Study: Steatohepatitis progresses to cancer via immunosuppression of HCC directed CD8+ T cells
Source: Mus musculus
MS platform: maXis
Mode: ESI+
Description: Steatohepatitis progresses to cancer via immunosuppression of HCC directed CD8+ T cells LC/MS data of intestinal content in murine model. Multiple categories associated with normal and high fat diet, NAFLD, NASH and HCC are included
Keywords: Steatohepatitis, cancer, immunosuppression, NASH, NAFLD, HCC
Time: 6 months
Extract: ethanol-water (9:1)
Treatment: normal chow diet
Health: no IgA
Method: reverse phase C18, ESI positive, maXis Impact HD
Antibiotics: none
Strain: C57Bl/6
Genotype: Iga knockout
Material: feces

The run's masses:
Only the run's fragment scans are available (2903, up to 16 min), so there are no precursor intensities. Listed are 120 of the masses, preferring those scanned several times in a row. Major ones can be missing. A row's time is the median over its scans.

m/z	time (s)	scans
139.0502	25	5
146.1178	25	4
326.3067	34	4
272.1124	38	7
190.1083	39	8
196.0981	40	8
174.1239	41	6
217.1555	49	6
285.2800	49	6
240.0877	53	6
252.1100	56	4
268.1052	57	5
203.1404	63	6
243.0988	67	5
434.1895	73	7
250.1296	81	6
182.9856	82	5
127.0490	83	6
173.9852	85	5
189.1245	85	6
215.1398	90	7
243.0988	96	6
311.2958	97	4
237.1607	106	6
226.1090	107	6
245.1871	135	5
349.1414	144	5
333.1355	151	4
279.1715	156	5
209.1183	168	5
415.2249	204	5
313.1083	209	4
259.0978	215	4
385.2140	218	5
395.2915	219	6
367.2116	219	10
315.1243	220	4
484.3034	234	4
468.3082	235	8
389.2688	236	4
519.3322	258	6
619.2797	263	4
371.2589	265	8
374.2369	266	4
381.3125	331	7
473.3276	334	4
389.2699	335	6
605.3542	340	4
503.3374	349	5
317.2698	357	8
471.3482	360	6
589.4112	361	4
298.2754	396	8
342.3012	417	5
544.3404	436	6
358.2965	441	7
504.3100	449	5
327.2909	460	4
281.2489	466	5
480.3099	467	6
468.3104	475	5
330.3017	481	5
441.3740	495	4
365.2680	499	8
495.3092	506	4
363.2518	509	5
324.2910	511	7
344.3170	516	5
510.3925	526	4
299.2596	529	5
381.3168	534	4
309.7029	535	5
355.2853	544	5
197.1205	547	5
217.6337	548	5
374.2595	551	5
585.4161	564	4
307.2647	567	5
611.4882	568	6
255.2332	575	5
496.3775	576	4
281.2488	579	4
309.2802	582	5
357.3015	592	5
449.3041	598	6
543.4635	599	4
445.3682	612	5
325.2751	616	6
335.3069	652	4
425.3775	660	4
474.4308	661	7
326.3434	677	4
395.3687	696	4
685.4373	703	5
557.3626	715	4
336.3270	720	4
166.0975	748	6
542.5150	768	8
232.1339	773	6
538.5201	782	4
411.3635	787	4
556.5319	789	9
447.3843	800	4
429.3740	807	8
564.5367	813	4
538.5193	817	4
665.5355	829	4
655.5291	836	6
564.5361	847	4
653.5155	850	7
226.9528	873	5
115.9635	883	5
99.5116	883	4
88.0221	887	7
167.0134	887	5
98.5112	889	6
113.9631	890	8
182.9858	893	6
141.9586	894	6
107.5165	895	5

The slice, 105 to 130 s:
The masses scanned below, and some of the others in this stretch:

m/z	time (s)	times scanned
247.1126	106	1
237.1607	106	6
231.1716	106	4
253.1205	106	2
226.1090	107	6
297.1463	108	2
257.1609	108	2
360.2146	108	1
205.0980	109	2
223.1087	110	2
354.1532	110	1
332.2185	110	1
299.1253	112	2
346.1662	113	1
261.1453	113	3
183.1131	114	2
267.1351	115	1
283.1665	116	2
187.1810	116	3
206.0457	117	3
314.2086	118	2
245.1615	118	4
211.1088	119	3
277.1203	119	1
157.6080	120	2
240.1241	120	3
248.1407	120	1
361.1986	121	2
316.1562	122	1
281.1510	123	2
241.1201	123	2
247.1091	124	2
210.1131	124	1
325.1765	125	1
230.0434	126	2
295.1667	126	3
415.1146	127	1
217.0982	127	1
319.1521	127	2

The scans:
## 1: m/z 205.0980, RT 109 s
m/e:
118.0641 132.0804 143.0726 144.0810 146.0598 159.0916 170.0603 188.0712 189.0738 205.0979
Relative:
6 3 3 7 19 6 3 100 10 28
Putatively Tryptophan (C11H12N2O2, [M+H]+): NC(Cc1c[nH]c2ccccc12)C(=O)O The isomer O=C(O)CNCc1c[nH]c2ccccc12 fits about as well.
Annotated peaks:
m/z 118.0641 C8H8N+ loss of C3H5NO2
m/z 132.0804 C9H10N+ loss of C2H3NO2
m/z 144.0810 C10H10N+ loss of CH3NO2
m/z 146.0598 C9H8NO+ loss of C2H5NO
m/z 159.0916 C10H11N2+ loss of CH2O2
m/z 170.0603 C11H8NO+ loss of H2O + NH3
m/z 188.0712 C11H10NO2+ loss of NH3
m/z 205.0979 C11H13N2O2+ (precursor)

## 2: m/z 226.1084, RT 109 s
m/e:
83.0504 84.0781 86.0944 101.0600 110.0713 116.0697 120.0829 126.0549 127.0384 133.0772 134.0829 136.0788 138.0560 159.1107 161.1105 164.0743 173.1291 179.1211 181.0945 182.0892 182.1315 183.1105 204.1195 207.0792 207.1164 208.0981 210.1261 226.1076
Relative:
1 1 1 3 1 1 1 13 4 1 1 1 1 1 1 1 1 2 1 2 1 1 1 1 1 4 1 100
Composition C11H16NO4+; not identified further. Confidence 0.98.
Annotated peaks:
m/z 101.0600 C5H9O2+
m/z 116.0697 C5H10NO2+
m/z 126.0549 C6H8NO2+
m/z 127.0384 C6H7O3+ loss of C5H9NO
m/z 226.1076 C11H16NO4+ (precursor)

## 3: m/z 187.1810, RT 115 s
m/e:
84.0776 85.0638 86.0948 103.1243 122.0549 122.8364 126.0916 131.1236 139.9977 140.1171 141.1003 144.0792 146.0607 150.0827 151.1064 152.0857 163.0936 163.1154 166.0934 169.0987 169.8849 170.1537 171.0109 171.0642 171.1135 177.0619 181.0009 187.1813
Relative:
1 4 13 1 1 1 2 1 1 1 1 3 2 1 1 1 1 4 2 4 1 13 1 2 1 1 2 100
Likely formula C10H22N2O ([M+H]+, ion C10H23N2O+).

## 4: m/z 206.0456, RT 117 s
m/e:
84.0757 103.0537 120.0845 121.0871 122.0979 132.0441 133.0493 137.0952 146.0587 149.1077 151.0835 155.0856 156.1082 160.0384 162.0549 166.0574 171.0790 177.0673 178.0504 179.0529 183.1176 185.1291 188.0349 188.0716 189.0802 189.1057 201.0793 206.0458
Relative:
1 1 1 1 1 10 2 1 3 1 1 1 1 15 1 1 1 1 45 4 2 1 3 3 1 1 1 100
Composition C10H8NO4+; not identified further. This scan alone may not settle the call. Confidence 0.98.
Annotated peaks:
m/z 132.0441 C8H6NO+ loss of C2H2O3
m/z 160.0384 C9H6NO2+ loss of CH2O2
m/z 178.0504 C9H8NO3+ loss of CO
m/z 206.0458 C10H8NO4+ (precursor)
Possible structures for C10H7NO4 [M+H]+ (probability):
xanthurenic acid, O=C(O)c1cc(O)c2cccc(O)c2n1: 0.23
something else: 0.77

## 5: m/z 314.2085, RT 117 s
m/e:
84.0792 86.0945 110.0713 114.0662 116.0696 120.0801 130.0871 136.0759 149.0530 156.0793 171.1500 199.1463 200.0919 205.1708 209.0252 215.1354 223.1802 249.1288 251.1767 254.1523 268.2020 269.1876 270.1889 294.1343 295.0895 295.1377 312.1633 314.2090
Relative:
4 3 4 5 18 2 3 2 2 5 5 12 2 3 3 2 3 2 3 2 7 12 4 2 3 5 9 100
Precursor loses CH2O2 to 268.2020. Fragments with one fitting formula: 136.0759 C8H10NO+, 120.0801 C8H10N+, 114.0662 C4H8N3O+, 110.0713 C5H8N3+. Possible markers: 110.0713 (histidine immonium). Formula: undetermined. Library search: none.

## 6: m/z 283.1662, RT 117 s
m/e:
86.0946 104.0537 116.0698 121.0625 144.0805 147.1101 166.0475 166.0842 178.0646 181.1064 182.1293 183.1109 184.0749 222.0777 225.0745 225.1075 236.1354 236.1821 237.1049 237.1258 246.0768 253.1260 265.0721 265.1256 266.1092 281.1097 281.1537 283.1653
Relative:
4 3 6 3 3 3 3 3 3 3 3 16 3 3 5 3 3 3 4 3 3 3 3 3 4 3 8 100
Best ion formula, uncertain: C14H23N2O4+. This ion alone may not settle the call.

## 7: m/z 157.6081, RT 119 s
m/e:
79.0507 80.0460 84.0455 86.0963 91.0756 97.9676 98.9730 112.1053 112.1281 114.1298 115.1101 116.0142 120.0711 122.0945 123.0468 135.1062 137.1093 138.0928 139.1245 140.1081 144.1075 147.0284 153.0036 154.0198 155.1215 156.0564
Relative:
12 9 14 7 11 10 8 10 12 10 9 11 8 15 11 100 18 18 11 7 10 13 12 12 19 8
Formula: undetermined. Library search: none.

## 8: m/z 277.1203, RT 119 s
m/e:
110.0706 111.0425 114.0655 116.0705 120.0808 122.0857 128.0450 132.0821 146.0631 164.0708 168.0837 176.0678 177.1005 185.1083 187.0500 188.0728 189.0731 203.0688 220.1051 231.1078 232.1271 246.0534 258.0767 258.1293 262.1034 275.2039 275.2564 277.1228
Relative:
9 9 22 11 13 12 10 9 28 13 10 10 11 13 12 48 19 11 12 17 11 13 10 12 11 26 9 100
Fragments with one fitting formula: 120.0808 C8H10N+, 116.0705 C5H10NO2+, 110.0706 C5H8N3+. Possible markers: 120.0808 (phenylalanine immonium), 110.0706 (histidine immonium). Formula: undetermined. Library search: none.

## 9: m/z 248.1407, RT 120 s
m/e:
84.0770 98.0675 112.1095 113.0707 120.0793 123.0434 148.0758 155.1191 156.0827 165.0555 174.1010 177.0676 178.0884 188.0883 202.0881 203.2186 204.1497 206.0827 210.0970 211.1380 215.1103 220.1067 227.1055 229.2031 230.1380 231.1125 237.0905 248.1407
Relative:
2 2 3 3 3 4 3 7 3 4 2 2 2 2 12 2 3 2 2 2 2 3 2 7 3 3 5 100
Precursor loses NH3 to 231.1125, CO2 to 204.1497. Fragments with one fitting formula: 113.0707 C5H9N2O+. Formula: undetermined. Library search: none.

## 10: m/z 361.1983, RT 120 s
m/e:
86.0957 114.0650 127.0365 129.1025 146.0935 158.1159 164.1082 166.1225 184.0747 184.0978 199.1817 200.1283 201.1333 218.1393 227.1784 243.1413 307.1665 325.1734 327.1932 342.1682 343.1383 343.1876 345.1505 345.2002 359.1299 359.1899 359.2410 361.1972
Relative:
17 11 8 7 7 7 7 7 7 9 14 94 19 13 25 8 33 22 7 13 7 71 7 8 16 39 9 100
Best ion formula, uncertain: C16H29N2O7+. This scan alone may not settle the call.

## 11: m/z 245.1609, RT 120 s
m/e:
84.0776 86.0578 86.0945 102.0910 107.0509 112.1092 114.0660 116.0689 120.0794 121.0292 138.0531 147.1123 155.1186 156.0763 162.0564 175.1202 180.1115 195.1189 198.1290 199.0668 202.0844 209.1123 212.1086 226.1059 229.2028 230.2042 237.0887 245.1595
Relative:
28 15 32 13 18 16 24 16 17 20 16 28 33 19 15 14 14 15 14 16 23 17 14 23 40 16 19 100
Composition C10H21N4O3+; not identified further. This scan alone may not settle the call.

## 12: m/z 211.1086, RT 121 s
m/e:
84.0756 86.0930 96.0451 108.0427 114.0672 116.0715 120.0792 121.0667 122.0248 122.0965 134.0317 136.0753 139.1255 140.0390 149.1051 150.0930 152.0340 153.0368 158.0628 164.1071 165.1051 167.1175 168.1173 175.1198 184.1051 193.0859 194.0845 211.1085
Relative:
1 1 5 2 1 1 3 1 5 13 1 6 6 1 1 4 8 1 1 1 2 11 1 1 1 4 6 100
Likely formula C10H14N2O3 ([M+H]+, ion C10H15N2O3+). This scan alone may not settle the call. Confidence 0.72.
Annotated peaks:
m/z 96.0451 C5H6NO+
m/z 122.0965 C8H12N+ loss of C2H3NO3
m/z 136.0753 C8H10NO+ loss of C2H5NO2
m/z 152.0340 C7H6NO3+ loss of C3H9N
m/z 167.1175 C9H15N2O+ loss of CO2
m/z 211.1085 C10H15N2O3+ (precursor)
Possible structures for C10H14N2O3 [M+H]+ (probability):
2-amino-N-hydroxy-3-(4-hydroxyphenyl)-N-methylpropanamide, CN(O)C(=O)C(N)Cc1ccc(O)cc1: 0.14
something else: 0.86

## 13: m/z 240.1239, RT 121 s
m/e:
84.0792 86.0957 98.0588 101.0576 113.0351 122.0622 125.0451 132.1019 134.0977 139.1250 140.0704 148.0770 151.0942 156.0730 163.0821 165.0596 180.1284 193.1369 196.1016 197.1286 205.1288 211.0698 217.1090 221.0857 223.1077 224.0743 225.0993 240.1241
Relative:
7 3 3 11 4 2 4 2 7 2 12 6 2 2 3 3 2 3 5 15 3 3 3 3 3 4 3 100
Best ion formula, uncertain: C12H18NO4+. This scan alone may not settle the call.

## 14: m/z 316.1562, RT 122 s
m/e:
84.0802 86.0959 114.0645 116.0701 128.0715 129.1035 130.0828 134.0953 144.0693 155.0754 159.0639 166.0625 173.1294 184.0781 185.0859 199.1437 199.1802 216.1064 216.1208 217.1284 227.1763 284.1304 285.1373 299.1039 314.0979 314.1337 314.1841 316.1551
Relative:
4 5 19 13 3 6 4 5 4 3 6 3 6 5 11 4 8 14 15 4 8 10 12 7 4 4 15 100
Fragments with one fitting formula: 116.0701 C5H10NO2+, 86.0959 C5H12N+, 84.0802 C5H10N+. Possible markers: 86.0959 (leucine or isoleucine immonium), 84.0802 (lysine or pipecolate immonium). Formula: undetermined. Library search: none.

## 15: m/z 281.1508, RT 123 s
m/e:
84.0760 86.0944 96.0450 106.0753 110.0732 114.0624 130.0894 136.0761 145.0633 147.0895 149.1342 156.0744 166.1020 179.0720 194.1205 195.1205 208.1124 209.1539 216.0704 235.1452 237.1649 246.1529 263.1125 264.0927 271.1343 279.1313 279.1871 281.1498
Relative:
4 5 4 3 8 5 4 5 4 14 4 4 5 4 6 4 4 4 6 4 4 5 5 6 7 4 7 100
Composition C14H21N2O4+; not identified further. This scan alone may not settle the call.

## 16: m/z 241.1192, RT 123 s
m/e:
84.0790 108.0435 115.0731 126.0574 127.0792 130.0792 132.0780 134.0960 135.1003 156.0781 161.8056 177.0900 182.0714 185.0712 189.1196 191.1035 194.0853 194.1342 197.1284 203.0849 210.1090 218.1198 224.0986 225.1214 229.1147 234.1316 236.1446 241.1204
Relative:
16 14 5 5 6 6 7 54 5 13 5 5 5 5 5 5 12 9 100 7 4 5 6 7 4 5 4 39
Best ion formula, uncertain: C11H17N2O4+. Confidence 0.57.
Annotated peaks:
m/z 108.0435 C6H6NO+
m/z 134.0960 C9H12N+
m/z 197.1284 C10H17N2O2+ loss of CO2
m/z 241.1204 C11H17N2O4+ (precursor)

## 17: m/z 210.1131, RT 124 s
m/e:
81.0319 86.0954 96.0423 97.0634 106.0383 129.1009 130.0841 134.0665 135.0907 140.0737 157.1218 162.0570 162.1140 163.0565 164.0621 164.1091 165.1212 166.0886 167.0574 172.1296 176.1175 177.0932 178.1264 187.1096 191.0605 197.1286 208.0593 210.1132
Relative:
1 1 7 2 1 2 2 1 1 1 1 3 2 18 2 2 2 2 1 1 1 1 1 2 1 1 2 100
Best ion formula, uncertain: C11H16NO3+.

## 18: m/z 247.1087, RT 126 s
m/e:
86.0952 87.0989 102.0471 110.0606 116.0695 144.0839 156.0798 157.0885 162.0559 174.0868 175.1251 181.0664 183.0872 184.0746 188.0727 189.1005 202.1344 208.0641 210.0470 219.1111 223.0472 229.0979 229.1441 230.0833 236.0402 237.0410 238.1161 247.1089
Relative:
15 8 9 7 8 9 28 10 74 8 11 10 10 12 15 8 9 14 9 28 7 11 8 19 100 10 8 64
Precursor loses H2O to 229.0979. Formula: undetermined. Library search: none.

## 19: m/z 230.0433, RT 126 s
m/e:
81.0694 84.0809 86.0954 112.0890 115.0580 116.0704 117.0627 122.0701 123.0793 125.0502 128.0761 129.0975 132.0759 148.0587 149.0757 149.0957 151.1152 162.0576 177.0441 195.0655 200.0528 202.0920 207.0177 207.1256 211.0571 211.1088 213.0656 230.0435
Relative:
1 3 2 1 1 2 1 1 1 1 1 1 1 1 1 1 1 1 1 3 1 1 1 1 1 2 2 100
Best ion formula, uncertain: C10H9NNaO4+. This ion alone may not settle the call.

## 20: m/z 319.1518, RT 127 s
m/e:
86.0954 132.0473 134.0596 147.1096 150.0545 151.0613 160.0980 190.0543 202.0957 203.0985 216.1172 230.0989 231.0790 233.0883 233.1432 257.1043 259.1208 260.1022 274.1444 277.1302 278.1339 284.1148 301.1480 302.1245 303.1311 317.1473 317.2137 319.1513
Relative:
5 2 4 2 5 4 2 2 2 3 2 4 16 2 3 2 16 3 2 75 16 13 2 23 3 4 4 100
Precursor loses NH3 to 302.1245. Formula: undetermined. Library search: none.

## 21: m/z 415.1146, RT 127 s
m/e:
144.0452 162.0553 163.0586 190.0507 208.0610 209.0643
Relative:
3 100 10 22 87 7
Composition C20H19N2O8+; not identified further. Confidence 0.98.
Annotated peaks:
m/z 162.0553 C9H8NO2+
m/z 208.0610 C10H10NO4+

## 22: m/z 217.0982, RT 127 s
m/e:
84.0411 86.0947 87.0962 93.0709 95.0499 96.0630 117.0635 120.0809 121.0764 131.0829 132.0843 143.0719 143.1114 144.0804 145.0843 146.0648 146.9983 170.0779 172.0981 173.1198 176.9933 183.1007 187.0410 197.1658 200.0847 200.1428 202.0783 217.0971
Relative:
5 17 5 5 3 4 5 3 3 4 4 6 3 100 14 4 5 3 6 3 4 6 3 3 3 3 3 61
Likely formula C12H12N2O2 ([M+H]+, ion C12H13N2O2+). Confidence 0.86.
Annotated peaks:
m/z 144.0804 C10H10N+ loss of C2H3NO2
m/z 217.0971 C12H13N2O2+ (precursor)

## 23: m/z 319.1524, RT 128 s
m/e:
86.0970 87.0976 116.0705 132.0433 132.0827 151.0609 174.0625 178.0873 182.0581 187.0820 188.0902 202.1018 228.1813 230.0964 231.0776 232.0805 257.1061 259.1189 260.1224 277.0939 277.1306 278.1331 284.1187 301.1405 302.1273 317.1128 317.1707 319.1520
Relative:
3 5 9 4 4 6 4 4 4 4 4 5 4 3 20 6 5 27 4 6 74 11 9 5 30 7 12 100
Best ion formula, uncertain: C14H19N6O3+. This scan alone may not settle the call.

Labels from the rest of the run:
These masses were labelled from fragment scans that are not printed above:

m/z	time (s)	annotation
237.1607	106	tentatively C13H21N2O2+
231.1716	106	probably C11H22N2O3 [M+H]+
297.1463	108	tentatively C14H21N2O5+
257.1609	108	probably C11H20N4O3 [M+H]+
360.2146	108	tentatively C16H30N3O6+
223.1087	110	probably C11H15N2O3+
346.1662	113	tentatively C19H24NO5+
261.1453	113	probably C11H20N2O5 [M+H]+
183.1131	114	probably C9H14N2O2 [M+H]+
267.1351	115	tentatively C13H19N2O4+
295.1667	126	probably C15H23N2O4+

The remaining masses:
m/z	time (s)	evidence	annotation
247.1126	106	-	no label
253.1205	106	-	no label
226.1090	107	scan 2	C11H16NO4+
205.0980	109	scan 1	putatively Tryptophan or an isomer, C11H12N2O2 [M+H]+
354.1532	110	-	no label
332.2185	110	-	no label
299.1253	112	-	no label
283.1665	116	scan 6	tentatively C14H23N2O4+
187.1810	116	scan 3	probably C10H22N2O [M+H]+
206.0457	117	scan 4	probably C10H8NO4+
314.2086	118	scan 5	no label
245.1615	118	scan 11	probably C10H21N4O3+
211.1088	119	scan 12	probably C10H14N2O3 [M+H]+
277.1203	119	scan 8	no label
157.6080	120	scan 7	no label
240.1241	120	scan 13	tentatively C12H18NO4+
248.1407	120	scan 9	no label
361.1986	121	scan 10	tentatively C16H29N2O7+
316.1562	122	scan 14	no label
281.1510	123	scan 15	probably C14H21N2O4+
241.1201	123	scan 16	tentatively C11H17N2O4+
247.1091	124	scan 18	no label
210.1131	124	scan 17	tentatively C11H16NO3+
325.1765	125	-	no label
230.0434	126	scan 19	tentatively C10H9NNaO4+
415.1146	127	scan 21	C20H19N2O8+
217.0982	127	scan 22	probably C12H12N2O2 [M+H]+
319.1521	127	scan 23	tentatively C14H19N6O3+